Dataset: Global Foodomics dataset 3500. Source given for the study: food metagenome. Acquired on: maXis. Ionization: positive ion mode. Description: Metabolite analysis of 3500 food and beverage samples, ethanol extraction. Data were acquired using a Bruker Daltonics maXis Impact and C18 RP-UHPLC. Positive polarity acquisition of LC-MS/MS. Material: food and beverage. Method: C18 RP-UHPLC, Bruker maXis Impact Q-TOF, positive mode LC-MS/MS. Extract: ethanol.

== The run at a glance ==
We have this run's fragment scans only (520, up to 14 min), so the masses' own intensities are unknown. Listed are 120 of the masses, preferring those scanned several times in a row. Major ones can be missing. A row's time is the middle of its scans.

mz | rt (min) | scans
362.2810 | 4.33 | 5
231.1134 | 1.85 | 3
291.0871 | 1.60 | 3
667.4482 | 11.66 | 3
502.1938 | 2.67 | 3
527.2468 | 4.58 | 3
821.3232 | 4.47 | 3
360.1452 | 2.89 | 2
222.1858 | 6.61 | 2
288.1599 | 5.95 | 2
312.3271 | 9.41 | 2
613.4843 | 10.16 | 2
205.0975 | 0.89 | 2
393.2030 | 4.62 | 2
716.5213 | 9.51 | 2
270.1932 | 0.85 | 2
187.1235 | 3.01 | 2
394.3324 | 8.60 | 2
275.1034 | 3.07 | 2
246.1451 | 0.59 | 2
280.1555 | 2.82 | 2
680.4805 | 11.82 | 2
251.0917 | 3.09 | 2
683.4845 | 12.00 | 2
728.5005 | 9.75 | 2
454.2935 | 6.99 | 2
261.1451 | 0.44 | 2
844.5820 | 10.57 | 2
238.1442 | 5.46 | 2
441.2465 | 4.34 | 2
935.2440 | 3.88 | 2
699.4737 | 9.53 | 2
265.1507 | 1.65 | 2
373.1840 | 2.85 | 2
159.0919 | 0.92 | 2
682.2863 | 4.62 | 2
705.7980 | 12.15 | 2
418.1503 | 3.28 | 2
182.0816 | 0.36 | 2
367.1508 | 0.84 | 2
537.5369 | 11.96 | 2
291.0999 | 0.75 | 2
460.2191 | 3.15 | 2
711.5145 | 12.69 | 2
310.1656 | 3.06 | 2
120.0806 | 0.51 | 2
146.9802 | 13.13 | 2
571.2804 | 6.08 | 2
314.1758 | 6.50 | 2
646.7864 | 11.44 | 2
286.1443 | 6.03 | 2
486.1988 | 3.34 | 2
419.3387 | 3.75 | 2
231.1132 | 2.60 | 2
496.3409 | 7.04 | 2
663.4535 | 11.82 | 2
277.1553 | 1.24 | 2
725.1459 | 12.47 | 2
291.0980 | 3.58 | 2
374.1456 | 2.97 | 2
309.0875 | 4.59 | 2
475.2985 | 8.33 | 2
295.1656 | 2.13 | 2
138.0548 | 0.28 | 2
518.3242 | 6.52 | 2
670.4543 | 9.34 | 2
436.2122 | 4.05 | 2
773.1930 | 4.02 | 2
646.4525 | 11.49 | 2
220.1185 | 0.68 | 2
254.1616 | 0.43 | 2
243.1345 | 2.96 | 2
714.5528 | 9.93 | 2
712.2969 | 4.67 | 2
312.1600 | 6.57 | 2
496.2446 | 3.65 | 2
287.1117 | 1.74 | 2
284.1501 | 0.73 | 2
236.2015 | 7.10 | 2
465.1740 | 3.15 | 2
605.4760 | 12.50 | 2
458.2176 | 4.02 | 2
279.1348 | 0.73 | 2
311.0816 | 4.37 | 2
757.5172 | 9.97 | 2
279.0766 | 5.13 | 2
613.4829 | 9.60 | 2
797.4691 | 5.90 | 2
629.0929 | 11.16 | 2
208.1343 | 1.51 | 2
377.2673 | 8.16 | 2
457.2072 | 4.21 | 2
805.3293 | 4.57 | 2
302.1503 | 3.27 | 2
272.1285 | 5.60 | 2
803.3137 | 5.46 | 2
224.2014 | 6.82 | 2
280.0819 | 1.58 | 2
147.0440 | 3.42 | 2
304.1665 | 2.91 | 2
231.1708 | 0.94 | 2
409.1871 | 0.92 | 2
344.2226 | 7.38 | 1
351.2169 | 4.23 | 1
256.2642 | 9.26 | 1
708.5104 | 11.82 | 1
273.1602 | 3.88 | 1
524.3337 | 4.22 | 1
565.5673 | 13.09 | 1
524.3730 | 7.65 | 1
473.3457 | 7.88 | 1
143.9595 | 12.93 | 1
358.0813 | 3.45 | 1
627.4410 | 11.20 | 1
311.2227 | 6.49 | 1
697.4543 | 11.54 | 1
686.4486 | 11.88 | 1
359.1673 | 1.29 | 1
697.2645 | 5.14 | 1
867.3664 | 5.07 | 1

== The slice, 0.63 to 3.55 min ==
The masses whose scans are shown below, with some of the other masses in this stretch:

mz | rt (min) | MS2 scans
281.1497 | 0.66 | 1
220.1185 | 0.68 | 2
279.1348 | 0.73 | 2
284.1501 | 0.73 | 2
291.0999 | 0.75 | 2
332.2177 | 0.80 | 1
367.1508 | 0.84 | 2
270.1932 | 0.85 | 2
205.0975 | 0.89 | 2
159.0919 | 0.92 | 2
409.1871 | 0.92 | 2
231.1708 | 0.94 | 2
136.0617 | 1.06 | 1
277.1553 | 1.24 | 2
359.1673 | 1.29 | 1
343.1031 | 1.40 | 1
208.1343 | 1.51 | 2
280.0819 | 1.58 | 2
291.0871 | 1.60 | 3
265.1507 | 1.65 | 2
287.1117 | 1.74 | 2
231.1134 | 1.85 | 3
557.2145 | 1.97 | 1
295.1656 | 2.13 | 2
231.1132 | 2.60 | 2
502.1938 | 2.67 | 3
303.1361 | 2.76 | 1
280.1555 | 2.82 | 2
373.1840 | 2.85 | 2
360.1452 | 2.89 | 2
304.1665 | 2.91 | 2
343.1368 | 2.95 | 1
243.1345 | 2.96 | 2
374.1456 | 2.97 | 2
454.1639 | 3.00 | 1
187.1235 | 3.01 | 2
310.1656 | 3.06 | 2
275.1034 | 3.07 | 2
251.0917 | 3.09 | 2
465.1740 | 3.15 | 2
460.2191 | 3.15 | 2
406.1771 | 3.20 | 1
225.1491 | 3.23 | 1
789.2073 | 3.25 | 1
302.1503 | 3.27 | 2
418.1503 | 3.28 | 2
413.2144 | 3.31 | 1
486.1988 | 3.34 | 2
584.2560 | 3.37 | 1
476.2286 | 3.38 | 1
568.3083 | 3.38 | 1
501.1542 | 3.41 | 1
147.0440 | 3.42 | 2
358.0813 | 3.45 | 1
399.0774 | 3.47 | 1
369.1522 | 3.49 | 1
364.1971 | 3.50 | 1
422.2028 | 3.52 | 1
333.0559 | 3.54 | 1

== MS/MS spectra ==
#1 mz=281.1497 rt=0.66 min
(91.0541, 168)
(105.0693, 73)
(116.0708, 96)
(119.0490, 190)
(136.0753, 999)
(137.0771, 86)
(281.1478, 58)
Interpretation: C14H20N2O4, [M+H]+: Tyrosyl-Valine or an isomer (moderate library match). CC(C)C(NC(=O)C(N)Cc1ccc(O)cc1)C(=O)O.
Peaks: 91.0541 C7H7+ loss of C7H14N2O4; 116.0708 C5H10NO2+ loss of C9H11NO2; 119.0490 C8H7O+ loss of C6H14N2O3; 136.0753 C8H10NO+ loss of C6H11NO3; 281.1478 C14H21N2O4+ precursor

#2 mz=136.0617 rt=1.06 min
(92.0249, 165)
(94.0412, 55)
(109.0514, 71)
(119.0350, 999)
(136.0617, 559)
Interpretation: Ion formula C5H6N5+; adduct and structure open. Class: Imidazopyrimidines.
Peaks: 92.0249 C4H2N3+ loss of CH4N2; 109.0514 C4H5N4+ loss of HCN; 119.0350 C5H3N4+ loss of NH3; 136.0617 C5H6N5+ precursor

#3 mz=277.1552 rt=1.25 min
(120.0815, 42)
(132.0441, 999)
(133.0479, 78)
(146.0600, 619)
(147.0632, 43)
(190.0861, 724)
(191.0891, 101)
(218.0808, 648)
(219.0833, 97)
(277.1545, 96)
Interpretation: Best ion formula, uncertain: C15H21N2O3+.
Peaks: 120.0815 C8H10N+ loss of C7H11NO3; 132.0441 C8H6NO+ loss of C7H15NO2; 146.0600 C9H8NO+ loss of C6H13NO2; 190.0861 C11H12NO2+ loss of C4H9NO; 218.0808 C12H12NO3+ loss of C3H9N; 277.1545 C15H21N2O3+ precursor
Candidates for C15H21N2O3 [M]+, with the chance of each: C[N+](C)(C)CCOC(=O)CC1C(=O)Nc2ccccc21 (in silico) (0.13); other (0.87)

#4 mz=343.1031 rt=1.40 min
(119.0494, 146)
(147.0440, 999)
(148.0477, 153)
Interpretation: C15H19O9+; most likely C15H18O9 as [M+H]+. No structure assigned.
Peaks: 119.0494 C8H7O+; 147.0440 C9H7O2+ loss of C6H12O7

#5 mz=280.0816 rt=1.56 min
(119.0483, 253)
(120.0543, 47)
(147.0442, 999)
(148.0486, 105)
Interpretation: Ion formula C13H14NO6+; adduct and structure open. Class: Carboxylic acids and derivatives.
Peaks: 119.0483 C8H7O+ loss of C5H7NO5; 147.0442 C9H7O2+ loss of C4H7NO4

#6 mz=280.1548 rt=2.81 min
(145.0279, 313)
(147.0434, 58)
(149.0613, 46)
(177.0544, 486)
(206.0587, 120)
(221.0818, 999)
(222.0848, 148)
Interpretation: Ion formula C15H22NO4+; adduct and structure open.

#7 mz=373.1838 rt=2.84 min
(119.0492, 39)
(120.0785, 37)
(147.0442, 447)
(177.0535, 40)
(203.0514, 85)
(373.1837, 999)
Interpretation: C16H30NaO8+; most likely C16H30O8 as [M+Na]+. No structure assigned. This scan alone may not settle the call.
Peaks: 119.0492 C8H7O+; 147.0442 C9H7O2+; 373.1837 C16H30NaO8+ precursor

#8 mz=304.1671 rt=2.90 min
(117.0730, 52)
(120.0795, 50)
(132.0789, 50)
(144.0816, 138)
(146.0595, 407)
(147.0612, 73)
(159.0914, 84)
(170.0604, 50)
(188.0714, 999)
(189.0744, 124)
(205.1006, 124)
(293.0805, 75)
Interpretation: [M+H]+ of C16H21N3O3; a weak lead is tryptophylvaline, CC(C)C(NC(=O)C(N)Cc1c[nH]c2ccccc12)C(=O)O or something close to it. Class: Carboxylic acids and derivatives. This scan alone may not settle the call.
Peaks: 144.0816 C10H10N+ loss of C6H12N2O3; 146.0595 C9H8NO+ loss of C7H14N2O2; 159.0914 C10H11N2+ loss of C6H11NO3; 170.0604 C11H8NO+ loss of C5H14N2O2; 188.0714 C11H10NO2+ loss of C5H12N2O

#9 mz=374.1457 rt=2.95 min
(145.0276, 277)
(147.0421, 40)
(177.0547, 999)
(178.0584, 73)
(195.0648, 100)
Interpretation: [M+NH4]+ of C16H20O9; a weak lead is COc1ccc(C=CC(=O)O)c(OC2OC(CO)C(O)C(O)C2O)c1 or something close to it. This scan alone may not settle the call.
Peaks: 145.0276 C9H5O2+; 177.0547 C10H9O3+ loss of C6H15NO6; 195.0648 C10H11O4+ loss of C6H13NO5
Candidates for C16H20O9 [M+NH4]+, with the chance of each: COc1ccc(C=CC(=O)O)c(OC2OC(CO)C(O)C(O)C2O)c1 (0.25); other (0.75)

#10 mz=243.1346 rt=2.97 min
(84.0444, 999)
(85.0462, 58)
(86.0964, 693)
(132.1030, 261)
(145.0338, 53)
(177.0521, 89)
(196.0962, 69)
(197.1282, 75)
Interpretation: Ion formula C11H19N2O4+; adduct and structure open. Class: Carboxylic acids and derivatives.
Peaks: 84.0444 C4H6NO+ loss of C7H13NO3; 86.0964 C5H12N+ loss of C6H7NO4; 196.0962 C10H14NO3+ loss of CH5NO; 197.1282 C10H17N2O2+ loss of CH2O2

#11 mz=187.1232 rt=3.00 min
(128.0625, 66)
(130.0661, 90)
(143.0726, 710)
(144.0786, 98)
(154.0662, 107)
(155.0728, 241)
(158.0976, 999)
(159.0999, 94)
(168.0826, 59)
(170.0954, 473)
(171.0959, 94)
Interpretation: Ion formula C12H15N2+; adduct and structure open. Another ion of the same compound would help confirm this.

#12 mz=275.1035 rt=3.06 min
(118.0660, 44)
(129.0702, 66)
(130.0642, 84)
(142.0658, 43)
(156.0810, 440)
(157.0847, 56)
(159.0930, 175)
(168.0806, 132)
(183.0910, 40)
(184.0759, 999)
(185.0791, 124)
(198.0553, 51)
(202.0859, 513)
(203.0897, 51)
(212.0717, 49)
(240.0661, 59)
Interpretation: Ranked ion formulas (unconfirmed): C14H15N2O4+, score 0.86. The first would be C14H14N2O4 as [M+H]+. Assuming C14H15N2O4+: fragments: 240.0661 C14H10NO3+, 202.0859 C12H12NO2+, 198.0553 C12H8NO2+, 184.0759 C12H10NO+, 183.0910 C12H11N2+, 168.0806 C12H10N+, 156.0810 C11H10N+, 142.0658 C10H8N+, 130.0642 C9H8N+, 129.0702 C10H9+, 118.0660 C8H8N+.

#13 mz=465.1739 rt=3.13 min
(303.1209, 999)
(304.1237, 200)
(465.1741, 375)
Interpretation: C21H30NaO10+; most likely C21H30O10 as [M+Na]+. No structure assigned.
Peaks: 303.1209 C15H20NaO5+ loss of C6H10O5; 465.1741 C21H30NaO10+ precursor

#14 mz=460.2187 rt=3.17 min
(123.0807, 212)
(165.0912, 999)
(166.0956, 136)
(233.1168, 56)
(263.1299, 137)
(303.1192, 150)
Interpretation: Appears at about the same time as scan 13, and together they fit one molecule, C21H30O10, as [M+Na]+ there and [M+NH4]+ here. So this ion is probably C21H34NO10+.
Peaks: 123.0807 C8H11O+; 165.0912 C10H13O2+; 233.1168 C14H17O3+; 263.1299 C18H17NO+•

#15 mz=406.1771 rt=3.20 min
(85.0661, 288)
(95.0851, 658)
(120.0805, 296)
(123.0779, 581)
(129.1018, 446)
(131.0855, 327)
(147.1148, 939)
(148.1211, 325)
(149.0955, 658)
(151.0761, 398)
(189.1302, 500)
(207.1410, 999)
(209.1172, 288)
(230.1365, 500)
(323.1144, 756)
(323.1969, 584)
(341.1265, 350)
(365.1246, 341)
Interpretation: Fragments with one fitting formula: 131.0855 C10H11+, 120.0805 C8H10N+, 95.0851 C7H11+.

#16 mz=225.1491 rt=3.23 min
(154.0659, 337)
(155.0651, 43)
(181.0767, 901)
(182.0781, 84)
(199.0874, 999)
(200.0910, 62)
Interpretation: Ion formula C13H21O3+; adduct and structure open. Another ion of the same compound would help confirm this. Some main peaks are unassigned, so the spectrum may be mixed.

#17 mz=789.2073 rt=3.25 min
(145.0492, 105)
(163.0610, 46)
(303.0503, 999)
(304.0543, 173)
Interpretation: C33H41O22+; most likely C33H40O22 as [M+H]+. No structure assigned. Class: Flavonoids.
Peaks: 145.0492 C6H9O4+; 163.0610 C6H11O5+; 303.0503 C15H11O7+
Candidates for C33H40O22 [M+H]+, with the chance of each: O=c1c(OC2OC(CO)C(O)C(O)C2OC2OC(CO)C(O)C(O)C2O)c(-c2ccc(O)c(O)c2)oc2cc(OC3OC(CO)C(O)C(O)C3O)cc(O)c12 (0.07); O=c1c(OC2OC(CO)C(O)C(O)C2O)c(-c2ccc(O)c(O)c2)oc2cc(OC3OC(CO)C(OC4OC(CO)C(O)C(O)C4O)C(O)C3O)cc(O)c12 (0.03); Quercetin 3-sophorotrioside, O=c1c(OC2OC(CO)C(O)C(O)C2OC2OC(CO)C(O)C(O)C2OC2OC(CO)C(O)C(O)C2O)c(-c2ccc(O)c(O)c2)oc2cc(O)cc(O)c12 (0.03); other (0.87)

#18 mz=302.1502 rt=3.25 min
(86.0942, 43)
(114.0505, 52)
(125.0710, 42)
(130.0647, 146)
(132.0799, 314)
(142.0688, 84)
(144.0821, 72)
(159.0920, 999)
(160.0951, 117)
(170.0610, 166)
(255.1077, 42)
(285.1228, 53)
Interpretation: [M+H]+ of C16H19N3O3; a weak lead is trp-pro, NC(Cc1c[nH]c2ccccc12)C(=O)N1CCCC1C(=O)O or something close to it. Class: Carboxylic acids and derivatives. This scan alone may not settle the call.
Peaks: 125.0710 C6H9N2O+ loss of C10H11NO2; 130.0647 C9H8N+ loss of C7H12N2O3; 132.0799 C9H10N+ loss of C7H10N2O3; 159.0920 C10H11N2+ loss of C6H9NO3; 285.1228 C16H17N2O3+ loss of NH3

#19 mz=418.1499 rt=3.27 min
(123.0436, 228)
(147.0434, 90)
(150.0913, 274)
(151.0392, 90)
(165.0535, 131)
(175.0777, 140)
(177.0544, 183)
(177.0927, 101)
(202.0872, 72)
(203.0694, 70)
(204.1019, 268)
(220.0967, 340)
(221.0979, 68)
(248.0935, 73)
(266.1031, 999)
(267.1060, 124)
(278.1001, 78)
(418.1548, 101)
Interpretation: C21H24NO8+; most likely C21H23NO8 as [M+H]+. No structure assigned.
Peaks: 123.0436 C7H7O2+; 147.0434 C9H7O2+; 150.0913 C9H12NO+; 151.0392 C8H7O3+; 177.0544 C10H9O3+; 203.0694 C12H11O3+; 204.1019 C12H14NO2+; 220.0967 C12H14NO3+ loss of C9H10O5; 266.1031 C13H16NO5+ loss of C8H8O3

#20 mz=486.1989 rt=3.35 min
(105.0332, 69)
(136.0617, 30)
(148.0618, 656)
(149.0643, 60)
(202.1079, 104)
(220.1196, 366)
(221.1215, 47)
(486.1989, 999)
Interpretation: Best ion formula, uncertain: C23H28N5O7+.
Peaks: 105.0332 C7H5O+; 136.0617 C5H6N5+; 148.0618 C6H6N5+; 220.1196 C10H14N5O+; 486.1989 C23H28N5O7+ precursor

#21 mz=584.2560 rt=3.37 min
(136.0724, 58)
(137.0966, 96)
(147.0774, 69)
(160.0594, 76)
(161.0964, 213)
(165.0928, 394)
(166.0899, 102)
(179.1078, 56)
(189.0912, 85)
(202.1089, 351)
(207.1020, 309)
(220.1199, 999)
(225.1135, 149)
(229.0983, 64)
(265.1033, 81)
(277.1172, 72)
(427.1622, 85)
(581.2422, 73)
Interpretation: Ion formula C24H42NO15+; adduct and structure open. This scan alone may not settle the call.

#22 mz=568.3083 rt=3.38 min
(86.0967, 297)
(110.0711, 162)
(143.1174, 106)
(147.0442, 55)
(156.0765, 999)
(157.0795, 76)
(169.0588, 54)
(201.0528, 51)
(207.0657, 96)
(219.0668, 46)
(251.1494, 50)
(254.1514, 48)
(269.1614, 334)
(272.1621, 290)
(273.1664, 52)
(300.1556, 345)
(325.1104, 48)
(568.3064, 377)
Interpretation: C25H42N7O8+; most likely C25H41N7O8 as [M+H]+. No structure assigned. Class: Polypeptides.
Peaks: 86.0967 C5H12N+; 110.0711 C5H8N3+; 143.1174 C7H15N2O+; 147.0442 C9H7O2+; 156.0765 C6H10N3O2+; 219.0668 C13H7N4+; 269.1614 C12H21N4O3+; 272.1621 C13H18N7+; 325.1104 C8H17N6O8+; 568.3064 C25H42N7O8+ precursor

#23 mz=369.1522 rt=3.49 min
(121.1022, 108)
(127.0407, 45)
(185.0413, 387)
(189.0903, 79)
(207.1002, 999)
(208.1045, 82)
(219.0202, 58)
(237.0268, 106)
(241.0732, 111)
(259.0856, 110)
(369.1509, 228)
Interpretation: Ion formula C16H26NaO8+; adduct and structure open. This scan alone may not settle the call.

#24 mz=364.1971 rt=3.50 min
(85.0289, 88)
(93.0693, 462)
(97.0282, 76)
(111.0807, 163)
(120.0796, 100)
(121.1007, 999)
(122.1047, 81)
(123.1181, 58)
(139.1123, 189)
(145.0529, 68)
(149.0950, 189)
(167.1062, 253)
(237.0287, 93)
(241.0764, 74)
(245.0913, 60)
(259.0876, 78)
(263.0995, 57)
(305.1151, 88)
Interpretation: [M+NH4]+ of C16H26O8; a weak lead is CC(=CCO)CCC=C(C)C(=O)OC1OC(CO)C(O)C(O)C1O or something close to it. Class: Prenol lipids.
Peaks: 85.0289 C4H5O2+; 93.0693 C7H9+; 97.0282 C5H5O2+; 111.0807 C7H11O+; 121.1007 C9H13+; 139.1123 C9H15O+; 167.1062 C10H15O2+ loss of C6H15NO6

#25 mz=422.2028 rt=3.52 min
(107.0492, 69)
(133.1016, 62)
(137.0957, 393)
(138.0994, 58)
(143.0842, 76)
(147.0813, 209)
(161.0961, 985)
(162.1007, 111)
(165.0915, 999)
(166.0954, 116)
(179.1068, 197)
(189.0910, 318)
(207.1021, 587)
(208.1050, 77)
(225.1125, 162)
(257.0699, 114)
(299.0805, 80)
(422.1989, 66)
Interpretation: C18H32NO10+; most likely C18H28O10 as [M+NH4]+. No structure assigned.
Peaks: 107.0492 C7H7O+; 133.1016 C10H13+; 137.0957 C9H13O+; 147.0813 C10H11O+; 161.0961 C11H13O+; 165.0915 C10H13O2+; 179.1068 C11H15O2+; 189.0910 C12H13O2+; 207.1021 C12H15O3+; 225.1125 C12H17O4+ loss of C6H15NO6; 422.1989 C18H32NO10+ precursor
Candidates for C18H28O10 [M+NH4]+, with the chance of each: CC(=CC=CCC(C)C(O)CC(=O)O)C(=O)OC1OC(CO)C(O)C(O)C1O (0.06); CC(=CC=CCC(C)C(CC(=O)O)OC1OC(CO)C(O)C(O)C1O)C(=O)O (0.04); other (0.90)

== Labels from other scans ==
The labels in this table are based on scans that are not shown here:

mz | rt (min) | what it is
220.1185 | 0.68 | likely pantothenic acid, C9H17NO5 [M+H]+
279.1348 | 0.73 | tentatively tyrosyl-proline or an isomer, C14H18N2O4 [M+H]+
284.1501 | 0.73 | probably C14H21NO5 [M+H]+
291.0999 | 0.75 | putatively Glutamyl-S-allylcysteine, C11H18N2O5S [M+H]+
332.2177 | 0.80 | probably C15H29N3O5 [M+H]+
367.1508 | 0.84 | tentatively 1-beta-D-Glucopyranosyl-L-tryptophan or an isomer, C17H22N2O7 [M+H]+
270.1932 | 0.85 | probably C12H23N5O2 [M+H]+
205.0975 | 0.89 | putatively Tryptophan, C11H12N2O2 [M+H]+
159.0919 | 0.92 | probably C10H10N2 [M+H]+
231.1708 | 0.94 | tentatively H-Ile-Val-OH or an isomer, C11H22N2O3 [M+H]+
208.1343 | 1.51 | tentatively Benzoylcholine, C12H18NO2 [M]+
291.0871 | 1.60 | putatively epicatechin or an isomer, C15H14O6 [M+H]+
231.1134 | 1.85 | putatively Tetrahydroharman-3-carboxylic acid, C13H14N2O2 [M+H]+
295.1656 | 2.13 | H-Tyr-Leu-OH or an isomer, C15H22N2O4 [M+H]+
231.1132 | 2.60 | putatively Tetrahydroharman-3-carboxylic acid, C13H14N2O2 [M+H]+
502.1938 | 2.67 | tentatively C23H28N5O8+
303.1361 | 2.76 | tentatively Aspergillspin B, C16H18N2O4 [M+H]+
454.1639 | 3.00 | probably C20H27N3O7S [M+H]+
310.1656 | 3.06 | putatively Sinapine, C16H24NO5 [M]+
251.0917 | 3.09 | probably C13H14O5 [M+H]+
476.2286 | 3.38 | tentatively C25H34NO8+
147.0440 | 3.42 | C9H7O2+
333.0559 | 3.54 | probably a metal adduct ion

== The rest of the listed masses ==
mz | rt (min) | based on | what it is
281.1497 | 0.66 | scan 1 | tentatively Tyrosyl-Valine or an isomer, C14H20N2O4 [M+H]+
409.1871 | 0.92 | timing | probably [2M+H]+ of the molecule that gives 205.0975 (putatively Tryptophan)
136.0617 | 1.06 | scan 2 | C5H6N5+
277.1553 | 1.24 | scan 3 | tentatively C15H21N2O3+
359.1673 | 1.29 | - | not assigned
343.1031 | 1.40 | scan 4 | probably C15H18O9 [M+H]+
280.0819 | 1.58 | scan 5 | C13H14NO6+
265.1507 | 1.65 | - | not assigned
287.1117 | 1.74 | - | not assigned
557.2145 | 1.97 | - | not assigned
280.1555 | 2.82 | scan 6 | probably C15H22NO4+
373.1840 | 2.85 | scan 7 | probably C16H30O8 [M+Na]+
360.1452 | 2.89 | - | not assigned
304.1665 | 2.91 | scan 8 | tentatively tryptophylvaline or an isomer, C16H21N3O3 [M+H]+
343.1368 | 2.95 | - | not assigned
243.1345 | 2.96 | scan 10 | C11H19N2O4+
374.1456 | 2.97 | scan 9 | tentatively COc1ccc(C=CC(=O)O)c(OC2OC(CO)C(O)C(O)C2O)c1 or an isomer, C16H20O9 [M+NH4]+
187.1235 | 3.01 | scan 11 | probably C12H15N2+
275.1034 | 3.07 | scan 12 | not assigned
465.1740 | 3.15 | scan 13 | probably C21H30O10 [M+Na]+
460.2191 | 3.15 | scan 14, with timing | probably [M+NH4]+ of the molecule that gives 465.1740 (C21H30O10)
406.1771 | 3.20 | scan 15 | not assigned
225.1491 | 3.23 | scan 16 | probably C13H21O3+ (the spectrum may be mixed)
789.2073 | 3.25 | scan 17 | probably C33H40O22 [M+H]+
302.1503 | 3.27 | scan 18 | tentatively trp-pro or an isomer, C16H19N3O3 [M+H]+
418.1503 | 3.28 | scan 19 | probably C21H23NO8 [M+H]+
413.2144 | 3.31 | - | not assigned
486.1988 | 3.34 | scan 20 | tentatively C23H28N5O7+
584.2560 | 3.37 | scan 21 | probably C24H42NO15+
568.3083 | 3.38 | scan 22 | probably C25H41N7O8 [M+H]+
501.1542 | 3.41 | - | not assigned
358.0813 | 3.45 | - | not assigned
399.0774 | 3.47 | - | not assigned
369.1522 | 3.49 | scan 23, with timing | probably [M+Na]+ of the molecule that gives 364.1971 (tentatively CC(=CCO)CCC=C(C)C(=O)OC1OC(CO)C(O)C(O)C1O or an isomer)
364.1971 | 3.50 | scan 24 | tentatively CC(=CCO)CCC=C(C)C(=O)OC1OC(CO)C(O)C(O)C1O or an isomer, C16H26O8 [M+NH4]+
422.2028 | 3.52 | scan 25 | probably C18H28O10 [M+NH4]+

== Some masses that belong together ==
- At 0.89 min, 2 masses probably come from one molecule, putatively Tryptophan (C11H12N2O2): 205.0975 [M+H]+ and 409.1871 [2M+H]+.
- At 3.15 min, 2 masses probably come from one molecule, C21H30O10: 465.1740 [M+Na]+ and 460.2191 [M+NH4]+.
- At 3.50 min, 2 masses probably come from one molecule, tentatively CC(=CCO)CCC=C(C)C(=O)OC1OC(CO)C(O)C(O)C1O or an isomer (C16H26O8): 364.1971 [M+NH4]+ and 369.1522 [M+Na]+.